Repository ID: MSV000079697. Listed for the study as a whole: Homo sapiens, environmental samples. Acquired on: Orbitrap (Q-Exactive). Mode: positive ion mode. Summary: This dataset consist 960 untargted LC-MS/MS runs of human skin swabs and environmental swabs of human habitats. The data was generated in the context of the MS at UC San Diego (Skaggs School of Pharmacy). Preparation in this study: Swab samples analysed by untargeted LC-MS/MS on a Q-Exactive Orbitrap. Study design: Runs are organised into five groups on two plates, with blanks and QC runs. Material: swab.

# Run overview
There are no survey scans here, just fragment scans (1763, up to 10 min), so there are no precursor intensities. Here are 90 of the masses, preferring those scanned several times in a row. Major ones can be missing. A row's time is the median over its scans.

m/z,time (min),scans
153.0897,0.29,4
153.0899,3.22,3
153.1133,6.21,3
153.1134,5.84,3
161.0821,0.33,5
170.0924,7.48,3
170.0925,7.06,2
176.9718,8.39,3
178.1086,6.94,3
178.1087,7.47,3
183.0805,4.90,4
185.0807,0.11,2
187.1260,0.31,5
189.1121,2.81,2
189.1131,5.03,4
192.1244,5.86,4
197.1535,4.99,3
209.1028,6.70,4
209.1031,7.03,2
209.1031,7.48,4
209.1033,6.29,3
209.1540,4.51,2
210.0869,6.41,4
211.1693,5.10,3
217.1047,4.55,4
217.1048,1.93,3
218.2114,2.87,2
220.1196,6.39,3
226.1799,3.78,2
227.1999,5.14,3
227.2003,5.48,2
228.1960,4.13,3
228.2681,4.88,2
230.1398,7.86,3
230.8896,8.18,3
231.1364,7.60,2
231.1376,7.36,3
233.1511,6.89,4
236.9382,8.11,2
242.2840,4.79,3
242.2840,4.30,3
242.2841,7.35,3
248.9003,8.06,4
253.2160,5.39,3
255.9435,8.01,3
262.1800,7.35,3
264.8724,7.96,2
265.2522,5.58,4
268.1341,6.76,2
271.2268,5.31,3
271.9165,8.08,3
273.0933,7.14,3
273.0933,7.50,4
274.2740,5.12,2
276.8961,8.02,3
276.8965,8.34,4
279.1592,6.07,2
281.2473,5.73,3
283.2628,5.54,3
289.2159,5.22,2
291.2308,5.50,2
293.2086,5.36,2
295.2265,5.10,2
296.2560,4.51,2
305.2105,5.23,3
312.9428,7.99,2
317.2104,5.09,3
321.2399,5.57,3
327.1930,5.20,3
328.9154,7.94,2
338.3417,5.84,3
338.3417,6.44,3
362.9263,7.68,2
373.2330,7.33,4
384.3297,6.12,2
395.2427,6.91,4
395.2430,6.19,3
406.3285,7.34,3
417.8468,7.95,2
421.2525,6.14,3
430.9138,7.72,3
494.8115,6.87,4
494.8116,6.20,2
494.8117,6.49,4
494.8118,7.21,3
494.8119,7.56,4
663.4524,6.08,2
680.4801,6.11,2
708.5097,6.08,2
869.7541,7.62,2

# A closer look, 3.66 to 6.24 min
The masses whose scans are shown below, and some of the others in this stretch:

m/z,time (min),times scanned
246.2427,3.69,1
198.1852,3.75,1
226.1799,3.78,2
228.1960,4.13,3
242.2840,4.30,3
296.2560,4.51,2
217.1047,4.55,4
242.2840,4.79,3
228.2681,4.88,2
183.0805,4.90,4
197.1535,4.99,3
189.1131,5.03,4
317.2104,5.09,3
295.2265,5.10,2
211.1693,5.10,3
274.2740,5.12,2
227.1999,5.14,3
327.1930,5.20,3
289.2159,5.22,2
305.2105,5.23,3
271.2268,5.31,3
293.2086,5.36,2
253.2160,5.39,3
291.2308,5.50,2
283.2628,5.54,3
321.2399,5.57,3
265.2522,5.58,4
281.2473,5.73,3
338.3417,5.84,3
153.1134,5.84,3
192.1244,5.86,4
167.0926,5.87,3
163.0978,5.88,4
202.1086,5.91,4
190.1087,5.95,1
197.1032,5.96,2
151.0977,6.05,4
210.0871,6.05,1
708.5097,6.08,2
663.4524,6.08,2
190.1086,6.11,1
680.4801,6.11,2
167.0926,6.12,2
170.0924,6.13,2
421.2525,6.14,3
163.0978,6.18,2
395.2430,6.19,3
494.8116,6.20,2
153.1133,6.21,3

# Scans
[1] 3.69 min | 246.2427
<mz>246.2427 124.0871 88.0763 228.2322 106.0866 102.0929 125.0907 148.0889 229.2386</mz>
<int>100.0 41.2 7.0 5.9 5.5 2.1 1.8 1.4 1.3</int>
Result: Composition C14H32NO2+; not identified further.

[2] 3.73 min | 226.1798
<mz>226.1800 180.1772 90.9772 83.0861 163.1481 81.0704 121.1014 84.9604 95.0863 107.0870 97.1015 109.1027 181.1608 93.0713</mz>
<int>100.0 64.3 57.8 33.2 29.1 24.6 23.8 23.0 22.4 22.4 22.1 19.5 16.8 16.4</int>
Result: Composition C13H24NO2+; not identified further.

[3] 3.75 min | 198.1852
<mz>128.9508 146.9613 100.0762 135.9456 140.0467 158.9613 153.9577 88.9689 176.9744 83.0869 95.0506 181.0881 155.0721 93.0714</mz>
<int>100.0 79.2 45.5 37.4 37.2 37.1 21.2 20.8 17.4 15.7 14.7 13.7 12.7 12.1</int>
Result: Composition C12H24NO+; not identified further. This scan alone may not settle the call. Some main peaks are unassigned, so the spectrum may be mixed.

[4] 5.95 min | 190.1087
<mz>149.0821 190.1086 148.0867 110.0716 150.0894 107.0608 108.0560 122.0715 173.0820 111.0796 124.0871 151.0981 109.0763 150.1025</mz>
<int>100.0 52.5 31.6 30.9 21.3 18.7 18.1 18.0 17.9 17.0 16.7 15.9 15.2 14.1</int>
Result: Composition C9H12N5+; not identified further. (p = 0.99).
Peaks: 107.0608 C6H7N2+ loss of C3H5N3 | 108.0560 C5H6N3+ loss of C4H6N2 | 109.0763 C6H9N2+ loss of C3H3N3 | 110.0716 C5H8N3+ loss of C4H4N2 | 122.0715 C6H8N3+ loss of C3H4N2 | 124.0871 C6H10N3+ loss of C3H2N2 | 148.0867 C8H10N3+ loss of CH2N2 | 149.0821 C7H9N4+ loss of C2H3N | 150.1025 C8H12N3+ loss of CN2 | 151.0981 C7H11N4+ loss of C2HN | 173.0820 C9H9N4+ loss of NH3 | 190.1086 C9H12N5+ (precursor)

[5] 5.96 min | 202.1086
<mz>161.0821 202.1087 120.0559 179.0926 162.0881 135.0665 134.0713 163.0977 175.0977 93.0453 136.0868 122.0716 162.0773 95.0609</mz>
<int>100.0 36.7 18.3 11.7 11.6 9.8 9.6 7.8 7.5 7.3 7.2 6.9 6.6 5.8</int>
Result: Composition C10H12N5+; not identified further. (p = 0.99).
Peaks: 93.0453 C5H5N2+ | 95.0609 C5H7N2+ | 120.0559 C6H6N3+ loss of C4H6N2 | 122.0716 C6H8N3+ loss of C4H4N2 | 134.0713 C7H8N3+ loss of C3H4N2 | 135.0665 C6H7N4+ loss of C4H5N | 136.0868 C7H10N3+ loss of C3H2N2 | 161.0821 C8H9N4+ loss of C2H3N | 162.0773 C7H8N5+ loss of C3H4 | 163.0977 C8H11N4+ loss of C2HN | 175.0977 C9H11N4+ loss of HCN | 202.1087 C10H12N5+ (precursor)

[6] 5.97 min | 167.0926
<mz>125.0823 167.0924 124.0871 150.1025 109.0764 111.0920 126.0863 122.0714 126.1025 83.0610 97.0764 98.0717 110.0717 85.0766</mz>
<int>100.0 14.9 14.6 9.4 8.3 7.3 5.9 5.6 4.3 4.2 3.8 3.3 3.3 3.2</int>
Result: Ion C7H11N4O+, likely [M+H]+ of C7H10N4O; structure open. (p = 0.94).
Ranked candidates for C7H10N4O [M+H]+: CC(=O)Nc1nc(C)nc(C)n1 (in silico) (0.06) | CC(=O)Nc1nnc(C)c(C)n1 (in silico) (0.05) | N-[6-(methylamino)pyrimidin-4-yl]acetamide, CNc1cc(NC(C)=O)ncn1 (0.04) | not listed (0.85)
Peaks: 83.0610 C4H7N2+ loss of C3H4N2O | 109.0764 C6H9N2+ loss of CH2N2O | 111.0920 C6H11N2+ loss of CN2O | 122.0714 C6H8N3+ loss of CH3NO | 124.0871 C6H10N3+ loss of HNCO | 125.0823 C5H9N4+ loss of C2H2O | 167.0924 C7H11N4O+ (precursor)

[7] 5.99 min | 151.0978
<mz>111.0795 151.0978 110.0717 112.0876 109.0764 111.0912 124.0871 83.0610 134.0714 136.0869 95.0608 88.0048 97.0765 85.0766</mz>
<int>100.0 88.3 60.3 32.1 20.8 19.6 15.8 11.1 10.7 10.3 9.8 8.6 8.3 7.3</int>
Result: Composition C7H11N4+; not identified further. (p = 0.99).
Peaks: 83.0610 C4H7N2+ loss of C3H4N2 | 85.0766 C4H9N2+ loss of C3H2N2 | 95.0608 C5H7N2+ loss of C2H4N2 | 97.0765 C5H9N2+ loss of C2H2N2 | 109.0764 C6H9N2+ loss of CH2N2 | 110.0717 C5H8N3+ loss of C2H3N | 111.0912 C6H11N2+ loss of CN2 | 112.0876 C5H10N3+ loss of C2HN | 124.0871 C6H10N3+ loss of HCN | 134.0714 C7H8N3+ loss of NH3 | 151.0978 C7H11N4+ (precursor)

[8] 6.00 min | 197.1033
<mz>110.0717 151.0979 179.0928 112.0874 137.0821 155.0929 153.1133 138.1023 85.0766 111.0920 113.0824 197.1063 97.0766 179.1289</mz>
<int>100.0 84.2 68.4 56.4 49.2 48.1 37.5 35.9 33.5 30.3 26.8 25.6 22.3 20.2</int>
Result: Ion C8H13N4O2+, likely [M+H]+ of C8H12N4O2; structure open. (p = 0.84).
Ranked candidates for C8H12N4O2 [M+H]+: 2-acetamido-3-(1H-imidazol-5-yl)propanamide, CC(=O)NC(Cc1cnc[nH]1)C(N)=O (0.09) | N-acetyl-2-amino-3-(1H-imidazol-5-yl)propanamide, CC(=O)NC(=O)C(N)Cc1cnc[nH]1 (0.06) | CC(=N)NC(Cc1cnc[nH]1)C(=O)O (in silico) (0.03) | not listed (0.82)
Peaks: 85.0766 C4H9N2+ | 97.0766 C5H9N2+ | 110.0717 C5H8N3+ loss of C3H5NO2 | 111.0920 C6H11N2+ loss of C2H2N2O2 | 112.0874 C5H10N3+ loss of C3H3NO2 | 113.0824 C4H9N4+ loss of C4H4O2 | 137.0821 C6H9N4+ loss of C2H4O2 | 138.1023 C7H12N3+ loss of CHNO2 | 151.0979 C7H11N4+ loss of CH2O2 | 153.1133 C7H13N4+ loss of CO2 | 155.0929 C6H11N4O+ loss of C2H2O | 179.0928 C8H11N4O+ loss of H2O | 197.1063 C8H13N4O2+ (precursor)

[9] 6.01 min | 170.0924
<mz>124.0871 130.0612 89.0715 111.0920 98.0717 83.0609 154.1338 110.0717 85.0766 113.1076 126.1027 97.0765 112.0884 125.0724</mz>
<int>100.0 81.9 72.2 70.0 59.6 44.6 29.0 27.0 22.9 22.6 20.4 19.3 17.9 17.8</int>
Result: Ion C7H12N3O2+, likely [M+H]+ of C7H11N3O2; structure open. (p = 0.82).
Peaks: 83.0609 C4H7N2+ loss of C3H5NO2 | 85.0766 C4H9N2+ loss of C3H3NO2 | 89.0715 C3H9N2O+ loss of C4H3NO | 97.0765 C5H9N2+ loss of C2H3NO2 | 98.0717 C4H8N3+ loss of C3H4O2 | 110.0717 C5H8N3+ loss of C2H4O2 | 111.0920 C6H11N2+ loss of CHNO2 | 124.0871 C6H10N3+ loss of CH2O2 | 126.1027 C6H12N3+ loss of CO2 | 130.0612 C4H8N3O2+ loss of C3H4

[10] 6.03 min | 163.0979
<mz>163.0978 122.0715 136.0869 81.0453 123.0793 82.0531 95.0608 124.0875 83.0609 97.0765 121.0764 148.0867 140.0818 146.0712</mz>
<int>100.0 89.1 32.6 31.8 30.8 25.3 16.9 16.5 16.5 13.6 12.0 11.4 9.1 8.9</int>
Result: Composition C8H11N4+; not identified further. (p = 1.00).
Peaks: 81.0453 C4H5N2+ loss of C4H6N2 | 83.0609 C4H7N2+ loss of C4H4N2 | 95.0608 C5H7N2+ loss of C3H4N2 | 97.0765 C5H9N2+ loss of C3H2N2 | 121.0764 C7H9N2+ loss of CH2N2 | 122.0715 C6H8N3+ loss of C2H3N | 123.0793 C6H9N3+• | 124.0875 C6H10N3+ loss of C2HN | 136.0869 C7H10N3+ loss of HCN | 146.0712 C8H8N3+ loss of NH3 | 163.0978 C8H11N4+ (precursor)

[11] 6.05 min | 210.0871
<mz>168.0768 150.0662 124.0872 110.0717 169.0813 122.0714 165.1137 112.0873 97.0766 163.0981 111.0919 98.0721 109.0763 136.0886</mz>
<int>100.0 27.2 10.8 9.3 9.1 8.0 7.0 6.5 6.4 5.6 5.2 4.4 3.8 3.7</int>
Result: Best ion formula, uncertain: C9H12N3O3+. (p = 0.85).
Peaks: 97.0766 C5H9N2+ | 98.0721 C4H8N3+ | 110.0717 C5H8N3+ | 111.0919 C6H11N2+ loss of C3HNO3 | 112.0873 C5H10N3+ loss of C4H2O3 | 122.0714 C6H8N3+ loss of C3H4O3 | 124.0872 C6H10N3+ loss of C3H2O3 | 150.0662 C7H8N3O+ loss of C2H4O2 | 168.0768 C7H10N3O2+ loss of C2H2O

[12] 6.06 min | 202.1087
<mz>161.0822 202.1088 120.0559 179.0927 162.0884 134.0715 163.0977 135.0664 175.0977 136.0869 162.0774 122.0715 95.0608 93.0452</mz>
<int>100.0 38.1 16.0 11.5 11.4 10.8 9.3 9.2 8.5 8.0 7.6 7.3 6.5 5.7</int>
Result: Composition C10H12N5+; not identified further. (p = 0.99).
Peaks: 93.0452 C5H5N2+ | 95.0608 C5H7N2+ | 120.0559 C6H6N3+ loss of C4H6N2 | 122.0715 C6H8N3+ loss of C4H4N2 | 134.0715 C7H8N3+ loss of C3H4N2 | 135.0664 C6H7N4+ loss of C4H5N | 136.0869 C7H10N3+ loss of C3H2N2 | 161.0822 C8H9N4+ loss of C2H3N | 162.0774 C7H8N5+ loss of C3H4 | 163.0977 C8H11N4+ loss of C2HN | 175.0977 C9H11N4+ loss of HCN | 202.1088 C10H12N5+ (precursor)

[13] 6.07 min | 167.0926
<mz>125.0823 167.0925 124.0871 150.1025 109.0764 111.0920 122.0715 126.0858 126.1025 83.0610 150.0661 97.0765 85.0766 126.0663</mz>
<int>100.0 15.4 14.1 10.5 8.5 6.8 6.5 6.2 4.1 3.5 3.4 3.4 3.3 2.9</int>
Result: Ion C7H11N4O+, likely [M+H]+ of C7H10N4O; structure open. (p = 0.94). Class: Organonitrogen compounds.
Ranked candidates for C7H10N4O [M+H]+: CC(=O)Nc1nc(C)nc(C)n1 (in silico) (0.06) | CC(=O)Nc1nnc(C)c(C)n1 (in silico) (0.05) | N-[6-(methylamino)pyrimidin-4-yl]acetamide, CNc1cc(NC(C)=O)ncn1 (0.04) | not listed (0.85)
Peaks: 109.0764 C6H9N2+ loss of CH2N2O | 111.0920 C6H11N2+ loss of CN2O | 122.0715 C6H8N3+ loss of CH3NO | 124.0871 C6H10N3+ loss of HNCO | 125.0823 C5H9N4+ loss of C2H2O | 167.0925 C7H11N4O+ (precursor)

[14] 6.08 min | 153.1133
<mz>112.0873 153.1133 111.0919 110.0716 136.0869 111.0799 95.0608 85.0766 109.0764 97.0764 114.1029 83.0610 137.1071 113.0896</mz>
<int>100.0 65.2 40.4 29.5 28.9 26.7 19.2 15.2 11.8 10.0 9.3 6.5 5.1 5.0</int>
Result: Composition C7H13N4+; not identified further. (p = 1.00).
Peaks: 83.0610 C4H7N2+ loss of C3H6N2 | 85.0766 C4H9N2+ loss of C3H4N2 | 95.0608 C5H7N2+ loss of C2H6N2 | 97.0764 C5H9N2+ loss of C2H4N2 | 109.0764 C6H9N2+ loss of CH4N2 | 110.0716 C5H8N3+ loss of C2H5N | 111.0919 C6H11N2+ loss of CH2N2 | 112.0873 C5H10N3+ loss of C2H3N | 114.1029 C5H12N3+ loss of C2HN | 136.0869 C7H10N3+ loss of NH3 | 153.1133 C7H13N4+ (precursor)

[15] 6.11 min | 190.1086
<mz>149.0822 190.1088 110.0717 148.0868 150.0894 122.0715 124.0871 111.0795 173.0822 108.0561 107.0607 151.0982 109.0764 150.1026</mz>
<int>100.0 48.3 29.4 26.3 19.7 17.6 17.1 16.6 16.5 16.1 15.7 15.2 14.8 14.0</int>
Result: Composition C9H12N5+; not identified further. (p = 0.97).
Peaks: 107.0607 C6H7N2+ loss of C3H5N3 | 108.0561 C5H6N3+ loss of C4H6N2 | 109.0764 C6H9N2+ loss of C3H3N3 | 110.0717 C5H8N3+ loss of C4H4N2 | 122.0715 C6H8N3+ loss of C3H4N2 | 124.0871 C6H10N3+ loss of C3H2N2 | 148.0868 C8H10N3+ loss of CH2N2 | 149.0822 C7H9N4+ loss of C2H3N | 150.1026 C8H12N3+ loss of CN2 | 151.0982 C7H11N4+ loss of C2HN | 173.0822 C9H9N4+ loss of NH3 | 190.1088 C9H12N5+ (precursor)

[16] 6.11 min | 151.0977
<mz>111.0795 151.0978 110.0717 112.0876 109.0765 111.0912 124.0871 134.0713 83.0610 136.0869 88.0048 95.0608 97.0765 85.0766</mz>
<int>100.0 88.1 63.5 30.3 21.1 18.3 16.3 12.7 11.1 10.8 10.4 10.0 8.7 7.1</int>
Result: Composition C7H11N4+; not identified further. Possibly formed in the source. (p = 0.99).
Peaks: 83.0610 C4H7N2+ loss of C3H4N2 | 85.0766 C4H9N2+ loss of C3H2N2 | 95.0608 C5H7N2+ loss of C2H4N2 | 97.0765 C5H9N2+ loss of C2H2N2 | 109.0765 C6H9N2+ loss of CH2N2 | 110.0717 C5H8N3+ loss of C2H3N | 111.0912 C6H11N2+ loss of CN2 | 112.0876 C5H10N3+ loss of C2HN | 124.0871 C6H10N3+ loss of HCN | 134.0713 C7H8N3+ loss of NH3 | 151.0978 C7H11N4+ (precursor)

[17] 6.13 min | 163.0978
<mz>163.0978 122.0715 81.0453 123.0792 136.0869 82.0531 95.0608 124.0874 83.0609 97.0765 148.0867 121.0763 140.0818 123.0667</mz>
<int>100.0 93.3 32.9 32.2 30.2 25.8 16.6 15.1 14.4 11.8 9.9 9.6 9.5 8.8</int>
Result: Composition C8H11N4+; not identified further. (p = 1.00).
Peaks: 81.0453 C4H5N2+ loss of C4H6N2 | 83.0609 C4H7N2+ loss of C4H4N2 | 95.0608 C5H7N2+ loss of C3H4N2 | 97.0765 C5H9N2+ loss of C3H2N2 | 121.0763 C7H9N2+ loss of CH2N2 | 122.0715 C6H8N3+ loss of C2H3N | 123.0667 C5H7N4+ loss of C3H4 | 123.0792 C6H9N3+• | 124.0874 C6H10N3+ loss of C2HN | 136.0869 C7H10N3+ loss of HCN | 163.0978 C8H11N4+ (precursor)

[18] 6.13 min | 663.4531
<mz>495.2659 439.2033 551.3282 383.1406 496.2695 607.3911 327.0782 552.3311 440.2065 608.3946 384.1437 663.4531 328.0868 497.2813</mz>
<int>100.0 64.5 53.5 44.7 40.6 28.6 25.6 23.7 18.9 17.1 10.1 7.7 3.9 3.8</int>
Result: Neutral formula C42H63O4P ([M+H]+); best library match Tris(2,4-di-tert-butylphenyl)phosphate, SMILES CC(C)(C)c1ccc(OP(=O)(Oc2ccc(C(C)(C)C)cc2C(C)(C)C)Oc2ccc(C(C)(C)C)cc2C(C)(C)C)c(C(C)(C)C)c1.
Peaks: 327.0782 C18H16O4P+ | 383.1406 C22H24O4P+ | 439.2033 C26H32O4P+ | 495.2659 C30H40O4P+ | 551.3282 C34H48O4P+ | 607.3911 C38H56O4P+ loss of C4H8 | 663.4531 C42H64O4P+ (precursor)

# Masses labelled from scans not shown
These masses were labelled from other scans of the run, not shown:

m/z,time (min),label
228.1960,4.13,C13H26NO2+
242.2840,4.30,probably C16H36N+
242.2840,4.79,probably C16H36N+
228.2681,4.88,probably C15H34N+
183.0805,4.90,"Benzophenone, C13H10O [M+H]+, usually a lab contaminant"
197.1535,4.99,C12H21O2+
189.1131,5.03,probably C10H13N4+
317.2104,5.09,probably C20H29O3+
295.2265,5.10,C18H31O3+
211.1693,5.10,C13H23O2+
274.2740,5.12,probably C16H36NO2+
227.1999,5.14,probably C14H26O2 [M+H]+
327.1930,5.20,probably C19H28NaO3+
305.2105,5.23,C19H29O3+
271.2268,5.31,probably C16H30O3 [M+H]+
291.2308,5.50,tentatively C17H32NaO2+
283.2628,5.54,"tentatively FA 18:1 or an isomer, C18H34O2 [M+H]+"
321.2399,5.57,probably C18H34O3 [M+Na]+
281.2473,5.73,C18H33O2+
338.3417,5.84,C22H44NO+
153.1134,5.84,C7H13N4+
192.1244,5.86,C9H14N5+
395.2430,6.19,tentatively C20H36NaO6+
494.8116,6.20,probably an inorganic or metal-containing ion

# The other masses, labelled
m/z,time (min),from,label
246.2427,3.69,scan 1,probably C14H32NO2+
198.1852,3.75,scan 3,probably C12H24NO+ (the spectrum may be mixed)
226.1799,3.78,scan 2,probably C13H24NO2+
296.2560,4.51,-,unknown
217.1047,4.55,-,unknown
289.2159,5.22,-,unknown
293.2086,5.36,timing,probably [M+Na]+ of the molecule that gives 271.2268 (C16H30O3)
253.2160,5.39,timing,probably [M+H-H2O]+ of the molecule that gives 271.2268 (C16H30O3)
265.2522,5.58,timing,probably [M+H-H2O]+ of the molecule that gives 283.2628 (tentatively FA 18:1 or an isomer)
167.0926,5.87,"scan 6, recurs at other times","probably C7H10N4O [M+H]+ (perhaps background, or a peak's tail)"
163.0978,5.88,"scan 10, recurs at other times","C8H11N4+ (perhaps background, or a peak's tail)"
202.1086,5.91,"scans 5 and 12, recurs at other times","C10H12N5+ (perhaps background, or a peak's tail)"
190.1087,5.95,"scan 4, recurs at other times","C9H12N5+ (perhaps background, or a peak's tail)"
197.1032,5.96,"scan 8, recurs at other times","probably C8H12N4O2 [M+H]+ (perhaps background, or a peak's tail)"
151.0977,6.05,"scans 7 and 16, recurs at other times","C7H11N4+ (perhaps background, or a peak's tail)"
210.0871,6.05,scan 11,tentatively C9H12N3O3+
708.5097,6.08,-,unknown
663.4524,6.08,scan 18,"putatively Tris(2,4-di-tert-butylphenyl)phosphate, C42H63O4P [M+H]+, usually a lab contaminant"
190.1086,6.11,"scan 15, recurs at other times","C9H12N5+ (perhaps background, or a peak's tail)"
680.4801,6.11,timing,"probably [M+NH4]+ of the molecule that gives 663.4524 (putatively Tris(2,4-di-tert-butylphenyl)phosphate), usually a lab contaminant"
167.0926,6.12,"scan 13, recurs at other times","probably C7H10N4O [M+H]+ (perhaps background, or a peak's tail)"
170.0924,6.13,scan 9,probably C7H11N3O2 [M+H]+
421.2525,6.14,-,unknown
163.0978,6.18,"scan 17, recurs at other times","C8H11N4+ (perhaps background, or a peak's tail)"
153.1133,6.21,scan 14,C7H13N4+

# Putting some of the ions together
- At 5.31 min, 3 masses probably come from one molecule, C16H30O3: 271.2268 [M+H]+, 293.2086 [M+Na]+ and 253.2160 [M+H-H2O]+.
- At 5.54 min, 2 masses probably come from one molecule, tentatively FA 18:1 or an isomer (C18H34O2): 283.2628 [M+H]+ and 265.2522 [M+H-H2O]+.
- At 6.08 min, 2 masses probably come from one molecule, putatively Tris(2,4-di-tert-butylphenyl)phosphate (C42H63O4P), usually a lab contaminant: 663.4524 [M+H]+ and 680.4801 [M+NH4]+.